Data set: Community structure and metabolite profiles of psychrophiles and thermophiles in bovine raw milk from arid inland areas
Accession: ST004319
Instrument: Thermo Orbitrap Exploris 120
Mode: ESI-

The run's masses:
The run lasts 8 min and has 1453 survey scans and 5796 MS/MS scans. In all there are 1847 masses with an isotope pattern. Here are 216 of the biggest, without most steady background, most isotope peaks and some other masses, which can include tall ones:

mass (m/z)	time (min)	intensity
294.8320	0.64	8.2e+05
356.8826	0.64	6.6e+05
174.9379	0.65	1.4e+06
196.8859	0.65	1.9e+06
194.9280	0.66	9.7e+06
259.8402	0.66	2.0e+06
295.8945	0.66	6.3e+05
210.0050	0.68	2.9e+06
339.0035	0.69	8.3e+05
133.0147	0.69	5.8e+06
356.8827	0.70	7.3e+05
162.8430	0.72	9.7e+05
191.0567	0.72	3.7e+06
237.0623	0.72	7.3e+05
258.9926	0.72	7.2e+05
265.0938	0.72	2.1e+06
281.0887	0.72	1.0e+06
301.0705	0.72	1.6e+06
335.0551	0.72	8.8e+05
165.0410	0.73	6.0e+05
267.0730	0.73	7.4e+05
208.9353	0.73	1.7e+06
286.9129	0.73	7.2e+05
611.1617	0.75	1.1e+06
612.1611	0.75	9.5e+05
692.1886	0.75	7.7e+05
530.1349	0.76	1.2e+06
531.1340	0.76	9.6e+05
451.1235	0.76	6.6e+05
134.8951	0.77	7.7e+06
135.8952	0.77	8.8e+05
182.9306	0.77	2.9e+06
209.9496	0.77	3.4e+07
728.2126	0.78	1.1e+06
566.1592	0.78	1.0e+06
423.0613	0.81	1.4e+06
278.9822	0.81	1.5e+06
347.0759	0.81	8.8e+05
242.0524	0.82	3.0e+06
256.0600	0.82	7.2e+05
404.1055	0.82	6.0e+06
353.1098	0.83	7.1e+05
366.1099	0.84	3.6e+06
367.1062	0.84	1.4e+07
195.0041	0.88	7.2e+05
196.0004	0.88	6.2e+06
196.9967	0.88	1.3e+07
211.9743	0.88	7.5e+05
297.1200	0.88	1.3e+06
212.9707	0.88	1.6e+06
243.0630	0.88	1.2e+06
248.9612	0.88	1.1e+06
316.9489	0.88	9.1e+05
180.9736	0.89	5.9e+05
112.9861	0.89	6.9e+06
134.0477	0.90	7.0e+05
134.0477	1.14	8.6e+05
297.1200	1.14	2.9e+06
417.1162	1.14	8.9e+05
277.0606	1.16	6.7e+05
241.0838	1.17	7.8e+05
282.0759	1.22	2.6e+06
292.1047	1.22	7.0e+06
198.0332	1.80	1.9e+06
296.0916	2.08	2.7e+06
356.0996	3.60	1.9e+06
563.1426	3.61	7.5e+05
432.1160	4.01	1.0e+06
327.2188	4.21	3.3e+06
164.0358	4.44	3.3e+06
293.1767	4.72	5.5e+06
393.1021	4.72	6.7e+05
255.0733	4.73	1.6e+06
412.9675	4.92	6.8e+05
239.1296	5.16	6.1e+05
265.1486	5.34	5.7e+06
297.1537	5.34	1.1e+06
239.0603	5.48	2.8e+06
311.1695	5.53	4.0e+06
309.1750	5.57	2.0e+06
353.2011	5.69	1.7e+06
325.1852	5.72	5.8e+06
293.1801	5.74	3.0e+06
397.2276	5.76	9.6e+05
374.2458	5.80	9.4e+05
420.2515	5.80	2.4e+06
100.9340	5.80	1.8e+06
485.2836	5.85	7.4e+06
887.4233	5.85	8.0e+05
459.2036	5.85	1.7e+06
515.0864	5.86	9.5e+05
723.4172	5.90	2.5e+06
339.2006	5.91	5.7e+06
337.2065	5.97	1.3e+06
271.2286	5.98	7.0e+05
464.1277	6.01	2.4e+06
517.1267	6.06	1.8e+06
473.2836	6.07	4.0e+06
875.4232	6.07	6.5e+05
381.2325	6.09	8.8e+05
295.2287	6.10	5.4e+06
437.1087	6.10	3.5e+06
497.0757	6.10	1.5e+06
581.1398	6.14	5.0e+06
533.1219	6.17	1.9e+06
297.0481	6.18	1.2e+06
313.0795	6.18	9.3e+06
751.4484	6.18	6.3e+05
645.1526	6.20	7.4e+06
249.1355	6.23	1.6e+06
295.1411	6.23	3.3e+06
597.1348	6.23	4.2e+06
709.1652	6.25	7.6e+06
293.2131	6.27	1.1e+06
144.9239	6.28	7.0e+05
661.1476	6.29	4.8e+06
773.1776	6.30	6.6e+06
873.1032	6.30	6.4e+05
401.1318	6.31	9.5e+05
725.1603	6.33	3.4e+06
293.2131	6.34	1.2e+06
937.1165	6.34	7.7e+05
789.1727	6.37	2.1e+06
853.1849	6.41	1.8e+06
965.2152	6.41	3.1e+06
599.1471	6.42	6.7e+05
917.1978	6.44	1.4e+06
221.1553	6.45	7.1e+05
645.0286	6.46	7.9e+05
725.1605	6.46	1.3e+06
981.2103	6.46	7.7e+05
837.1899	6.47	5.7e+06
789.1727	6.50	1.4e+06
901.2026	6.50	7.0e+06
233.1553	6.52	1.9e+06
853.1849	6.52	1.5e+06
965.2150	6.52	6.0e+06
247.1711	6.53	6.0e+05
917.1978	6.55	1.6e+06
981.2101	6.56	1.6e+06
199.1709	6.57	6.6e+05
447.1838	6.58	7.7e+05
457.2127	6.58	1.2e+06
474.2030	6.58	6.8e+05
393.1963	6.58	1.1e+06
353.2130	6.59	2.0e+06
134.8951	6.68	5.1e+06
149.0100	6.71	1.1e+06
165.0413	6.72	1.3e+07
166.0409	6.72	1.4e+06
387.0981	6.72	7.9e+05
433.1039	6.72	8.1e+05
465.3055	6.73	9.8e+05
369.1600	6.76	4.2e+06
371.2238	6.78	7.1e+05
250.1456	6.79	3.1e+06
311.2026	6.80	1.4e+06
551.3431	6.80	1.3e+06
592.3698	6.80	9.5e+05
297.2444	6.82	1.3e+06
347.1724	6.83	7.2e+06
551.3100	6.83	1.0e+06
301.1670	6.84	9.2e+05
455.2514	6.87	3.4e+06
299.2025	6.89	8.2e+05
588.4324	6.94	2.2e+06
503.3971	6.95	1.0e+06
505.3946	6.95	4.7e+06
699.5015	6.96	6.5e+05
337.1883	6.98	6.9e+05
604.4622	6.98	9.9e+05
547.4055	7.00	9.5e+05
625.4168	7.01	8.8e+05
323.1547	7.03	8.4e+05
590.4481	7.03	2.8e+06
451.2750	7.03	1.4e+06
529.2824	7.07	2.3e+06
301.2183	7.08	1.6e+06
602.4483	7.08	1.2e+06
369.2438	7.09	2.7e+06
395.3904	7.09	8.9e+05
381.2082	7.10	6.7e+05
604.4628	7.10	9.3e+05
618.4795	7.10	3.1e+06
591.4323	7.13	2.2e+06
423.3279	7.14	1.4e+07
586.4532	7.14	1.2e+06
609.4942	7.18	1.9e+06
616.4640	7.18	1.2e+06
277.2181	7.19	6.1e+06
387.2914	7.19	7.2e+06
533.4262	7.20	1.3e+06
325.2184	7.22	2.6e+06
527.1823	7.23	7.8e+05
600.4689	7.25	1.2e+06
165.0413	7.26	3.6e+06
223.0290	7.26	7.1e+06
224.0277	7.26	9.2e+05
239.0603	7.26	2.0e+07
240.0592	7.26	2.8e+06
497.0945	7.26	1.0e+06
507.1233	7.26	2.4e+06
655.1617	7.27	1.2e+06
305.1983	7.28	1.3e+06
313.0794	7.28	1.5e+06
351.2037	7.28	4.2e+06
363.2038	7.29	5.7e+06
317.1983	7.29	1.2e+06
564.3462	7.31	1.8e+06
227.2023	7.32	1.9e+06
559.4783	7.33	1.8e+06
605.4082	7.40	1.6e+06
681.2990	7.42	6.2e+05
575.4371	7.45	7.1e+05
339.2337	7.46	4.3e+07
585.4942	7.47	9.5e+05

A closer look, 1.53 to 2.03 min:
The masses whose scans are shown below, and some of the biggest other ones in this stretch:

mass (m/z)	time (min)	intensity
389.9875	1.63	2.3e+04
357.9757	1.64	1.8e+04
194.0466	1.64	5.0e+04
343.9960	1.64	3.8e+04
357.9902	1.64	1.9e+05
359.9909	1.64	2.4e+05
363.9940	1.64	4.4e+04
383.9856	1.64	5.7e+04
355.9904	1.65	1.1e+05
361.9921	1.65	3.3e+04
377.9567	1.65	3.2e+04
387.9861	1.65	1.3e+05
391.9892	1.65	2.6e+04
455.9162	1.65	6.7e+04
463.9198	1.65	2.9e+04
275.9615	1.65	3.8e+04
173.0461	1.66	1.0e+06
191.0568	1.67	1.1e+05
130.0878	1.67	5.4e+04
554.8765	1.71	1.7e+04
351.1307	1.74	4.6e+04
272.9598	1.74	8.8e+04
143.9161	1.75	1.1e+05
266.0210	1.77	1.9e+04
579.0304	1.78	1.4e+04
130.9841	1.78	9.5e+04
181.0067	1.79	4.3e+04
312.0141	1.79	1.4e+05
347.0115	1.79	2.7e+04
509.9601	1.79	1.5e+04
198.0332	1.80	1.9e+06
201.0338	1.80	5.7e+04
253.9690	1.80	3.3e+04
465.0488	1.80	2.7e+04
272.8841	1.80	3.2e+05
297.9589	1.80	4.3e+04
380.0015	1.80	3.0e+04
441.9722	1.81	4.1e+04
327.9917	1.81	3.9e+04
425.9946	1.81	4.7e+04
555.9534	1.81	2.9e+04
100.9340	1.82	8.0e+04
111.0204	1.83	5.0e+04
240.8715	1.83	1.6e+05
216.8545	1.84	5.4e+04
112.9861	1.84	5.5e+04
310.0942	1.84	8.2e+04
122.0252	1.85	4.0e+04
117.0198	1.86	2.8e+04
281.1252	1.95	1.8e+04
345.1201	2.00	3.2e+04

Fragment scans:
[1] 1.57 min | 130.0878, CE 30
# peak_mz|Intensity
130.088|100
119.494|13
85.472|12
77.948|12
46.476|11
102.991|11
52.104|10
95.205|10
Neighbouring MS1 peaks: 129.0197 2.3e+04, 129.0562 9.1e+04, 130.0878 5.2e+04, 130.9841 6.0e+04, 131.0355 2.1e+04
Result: Ion formula C6H12NO2-; adduct and structure open. This scan alone may not settle the call.

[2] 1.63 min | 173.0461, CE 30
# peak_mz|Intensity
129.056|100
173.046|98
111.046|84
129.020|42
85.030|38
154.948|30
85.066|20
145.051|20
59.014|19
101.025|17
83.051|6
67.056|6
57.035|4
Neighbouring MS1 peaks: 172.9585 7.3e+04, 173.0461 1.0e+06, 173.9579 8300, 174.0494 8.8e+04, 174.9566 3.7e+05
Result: Ion formula C7H9O5-; adduct and structure open.
Fragment ions:
173.046 precursor
145.051 C6H9O4-
129.056 C6H9O3-
129.020 C5H5O4-
111.046 C6H7O2-
101.025 C4H5O3-
85.066 C5H9O-
85.030 C4H5O2-
83.051 C5H7O-
67.056 C5H7-
59.014 C2H3O2-
57.035 C3H5O-

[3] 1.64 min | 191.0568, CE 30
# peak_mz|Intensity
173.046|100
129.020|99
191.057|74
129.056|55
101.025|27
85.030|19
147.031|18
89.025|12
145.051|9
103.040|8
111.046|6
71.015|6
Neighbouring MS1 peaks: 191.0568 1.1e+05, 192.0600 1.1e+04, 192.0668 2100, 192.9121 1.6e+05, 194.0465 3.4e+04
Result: Ion formula C7H11O6-; adduct and structure open.
Fragment ions:
191.057 precursor
173.046 C7H9O5-
147.031 C5H7O5-
145.051 C6H9O4-
129.056 C6H9O3-
129.020 C5H5O4-
111.046 C6H7O2-
103.040 C4H7O3-
101.025 C4H5O3-
89.025 C3H5O3-
85.030 C4H5O2-
71.015 C3H3O2-

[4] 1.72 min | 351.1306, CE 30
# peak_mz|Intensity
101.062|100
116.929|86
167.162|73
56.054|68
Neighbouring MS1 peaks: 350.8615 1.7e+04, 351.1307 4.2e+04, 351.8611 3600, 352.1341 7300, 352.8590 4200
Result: Tentative composition C14H23O10-. Some main peaks are unassigned, so the spectrum may be mixed.

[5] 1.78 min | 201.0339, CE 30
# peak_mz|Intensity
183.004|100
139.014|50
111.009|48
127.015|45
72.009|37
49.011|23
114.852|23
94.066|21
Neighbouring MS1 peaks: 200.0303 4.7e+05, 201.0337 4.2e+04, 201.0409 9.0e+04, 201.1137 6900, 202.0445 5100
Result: No confident match or formula. The spectrum may be mixed.

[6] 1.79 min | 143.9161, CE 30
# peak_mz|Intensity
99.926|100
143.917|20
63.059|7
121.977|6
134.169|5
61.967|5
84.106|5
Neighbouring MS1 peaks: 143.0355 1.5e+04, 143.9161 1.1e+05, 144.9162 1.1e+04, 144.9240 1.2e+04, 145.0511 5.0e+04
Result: Likely inorganic or metal-containing ion.

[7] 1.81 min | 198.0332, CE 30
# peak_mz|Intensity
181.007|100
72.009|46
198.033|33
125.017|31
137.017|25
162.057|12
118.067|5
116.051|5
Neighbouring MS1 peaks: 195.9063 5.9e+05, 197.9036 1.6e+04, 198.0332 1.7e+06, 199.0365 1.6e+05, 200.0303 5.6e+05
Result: Ion formula C9H9ClNO2-; adduct and structure open. Likely class: Carboxylic acids and derivatives.
Fragment ions:
198.033 precursor
181.007 C9H6ClO2-
162.057 C9H8NO2-
137.017 C8H6Cl-
125.017 C7H6Cl-
118.067 C8H8N-
116.051 C8H6N-
72.009 C2H2NO2-

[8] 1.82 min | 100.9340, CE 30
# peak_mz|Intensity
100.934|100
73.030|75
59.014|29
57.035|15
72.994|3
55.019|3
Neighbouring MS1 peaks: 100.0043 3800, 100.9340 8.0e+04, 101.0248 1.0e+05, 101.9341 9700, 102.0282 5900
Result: No annotation. The spectrum may be mixed.

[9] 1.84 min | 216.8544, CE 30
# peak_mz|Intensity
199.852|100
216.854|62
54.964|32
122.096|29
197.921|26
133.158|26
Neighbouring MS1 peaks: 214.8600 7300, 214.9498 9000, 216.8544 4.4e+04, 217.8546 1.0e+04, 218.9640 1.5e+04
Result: Likely inorganic or metal-containing ion.

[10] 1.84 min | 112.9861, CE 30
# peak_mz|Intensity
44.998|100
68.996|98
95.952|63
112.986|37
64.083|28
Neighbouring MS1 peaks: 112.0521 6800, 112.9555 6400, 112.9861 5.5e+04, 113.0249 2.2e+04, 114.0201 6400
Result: Ion formula C2F3O2-; adduct and structure open.

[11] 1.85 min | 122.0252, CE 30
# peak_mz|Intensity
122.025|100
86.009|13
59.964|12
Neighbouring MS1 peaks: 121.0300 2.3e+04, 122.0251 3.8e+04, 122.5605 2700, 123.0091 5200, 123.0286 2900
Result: Ion formula C6H4NO2-; adduct and structure open. This scan alone may not settle the call.

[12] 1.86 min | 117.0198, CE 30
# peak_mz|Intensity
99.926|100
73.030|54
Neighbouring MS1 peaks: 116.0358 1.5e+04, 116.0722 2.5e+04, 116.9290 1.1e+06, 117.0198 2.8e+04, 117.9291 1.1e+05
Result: Likely Succinic acid, O=C(O)CCC(=O)O (C4H6O4, [M-H]-). The spectrum may be mixed.

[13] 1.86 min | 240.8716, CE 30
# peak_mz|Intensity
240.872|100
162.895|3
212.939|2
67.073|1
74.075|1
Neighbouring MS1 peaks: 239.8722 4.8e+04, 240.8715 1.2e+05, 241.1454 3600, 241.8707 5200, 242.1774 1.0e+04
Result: Likely inorganic or metal-containing ion. This scan alone may not settle the call.

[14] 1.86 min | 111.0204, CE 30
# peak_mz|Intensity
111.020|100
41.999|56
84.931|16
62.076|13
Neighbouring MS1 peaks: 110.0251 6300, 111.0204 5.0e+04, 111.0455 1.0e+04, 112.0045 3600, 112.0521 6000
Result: Ion formula C4H3N2O2-; adduct and structure open.
Fragment ions:
111.020 precursor
41.999 CNO-

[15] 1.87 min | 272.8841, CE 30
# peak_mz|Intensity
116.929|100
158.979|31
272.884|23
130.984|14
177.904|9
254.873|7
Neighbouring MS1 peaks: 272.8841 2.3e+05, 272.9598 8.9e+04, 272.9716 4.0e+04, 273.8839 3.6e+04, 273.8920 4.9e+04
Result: Likely inorganic or metal-containing ion.

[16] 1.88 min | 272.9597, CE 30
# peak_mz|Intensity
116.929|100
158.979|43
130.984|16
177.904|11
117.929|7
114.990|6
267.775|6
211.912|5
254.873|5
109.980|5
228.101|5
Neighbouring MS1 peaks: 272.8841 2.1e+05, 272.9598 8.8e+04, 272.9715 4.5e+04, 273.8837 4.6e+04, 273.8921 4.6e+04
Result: Likely inorganic or metal-containing ion. The spectrum may be mixed.

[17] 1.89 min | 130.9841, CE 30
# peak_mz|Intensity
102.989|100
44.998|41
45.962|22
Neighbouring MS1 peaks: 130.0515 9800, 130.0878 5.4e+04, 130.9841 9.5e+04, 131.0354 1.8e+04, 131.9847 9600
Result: Probably not a sample metabolite as such: magnesium adduct ion, MgC2H3O5-. This scan alone may not settle the call.

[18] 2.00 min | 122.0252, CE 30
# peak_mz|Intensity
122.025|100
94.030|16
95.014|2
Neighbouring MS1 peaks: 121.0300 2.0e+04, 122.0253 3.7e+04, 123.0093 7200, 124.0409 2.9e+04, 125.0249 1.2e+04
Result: Likely formula C6H5NO2 ([M-H]-, ion C6H4NO2-). This scan alone may not settle the call.
Fragment ions:
122.025 precursor
95.014 C5H3O2-
94.030 C5H4NO-

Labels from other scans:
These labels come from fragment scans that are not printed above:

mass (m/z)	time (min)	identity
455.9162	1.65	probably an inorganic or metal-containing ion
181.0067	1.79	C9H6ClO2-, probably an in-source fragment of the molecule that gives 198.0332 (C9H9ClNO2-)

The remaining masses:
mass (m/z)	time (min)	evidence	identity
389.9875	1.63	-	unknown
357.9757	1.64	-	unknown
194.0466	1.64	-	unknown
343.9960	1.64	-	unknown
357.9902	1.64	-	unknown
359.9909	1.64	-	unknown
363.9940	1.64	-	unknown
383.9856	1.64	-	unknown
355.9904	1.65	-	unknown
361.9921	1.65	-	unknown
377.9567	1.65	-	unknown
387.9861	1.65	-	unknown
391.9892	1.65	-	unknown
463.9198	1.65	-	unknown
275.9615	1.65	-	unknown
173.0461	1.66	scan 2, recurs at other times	C7H9O5- (perhaps background, or a peak's tail)
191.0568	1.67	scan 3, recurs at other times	C7H11O6- (perhaps background, or a peak's tail)
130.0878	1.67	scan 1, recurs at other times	probably C6H12NO2- (perhaps background, or a peak's tail)
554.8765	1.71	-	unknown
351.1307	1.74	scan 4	tentatively C14H23O10- (the spectrum may be mixed)
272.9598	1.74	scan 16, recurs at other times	probably an inorganic or metal-containing ion (perhaps background, or a peak's tail)
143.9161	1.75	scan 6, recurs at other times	probably an inorganic or metal-containing ion (perhaps background, or a peak's tail)
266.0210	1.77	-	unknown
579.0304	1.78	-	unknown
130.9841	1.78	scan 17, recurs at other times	probably a magnesium adduct ion (perhaps background, or a peak's tail)
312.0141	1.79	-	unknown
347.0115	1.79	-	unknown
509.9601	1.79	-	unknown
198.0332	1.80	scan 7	C9H9ClNO2-
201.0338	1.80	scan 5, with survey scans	probably an isotope peak of 198.0332
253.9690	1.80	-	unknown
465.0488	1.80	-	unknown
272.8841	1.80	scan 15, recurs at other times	probably an inorganic or metal-containing ion (perhaps background, or a peak's tail)
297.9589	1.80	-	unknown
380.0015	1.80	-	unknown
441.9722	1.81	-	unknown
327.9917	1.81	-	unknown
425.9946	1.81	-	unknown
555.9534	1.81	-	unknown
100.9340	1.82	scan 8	unknown
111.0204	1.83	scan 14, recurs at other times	C4H3N2O2- (perhaps background, or a peak's tail)
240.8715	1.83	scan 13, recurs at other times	probably an inorganic or metal-containing ion (perhaps background, or a peak's tail)
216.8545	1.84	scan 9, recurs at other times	probably an inorganic or metal-containing ion (perhaps background, or a peak's tail)
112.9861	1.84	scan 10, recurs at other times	probably C2F3O2- (perhaps background, or a peak's tail)
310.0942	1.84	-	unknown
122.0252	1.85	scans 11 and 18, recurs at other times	probably C6H5NO2 [M-H]- (perhaps background, or a peak's tail)
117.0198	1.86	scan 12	likely Succinic acid, C4H6O4 [M-H]- (the spectrum may be mixed)
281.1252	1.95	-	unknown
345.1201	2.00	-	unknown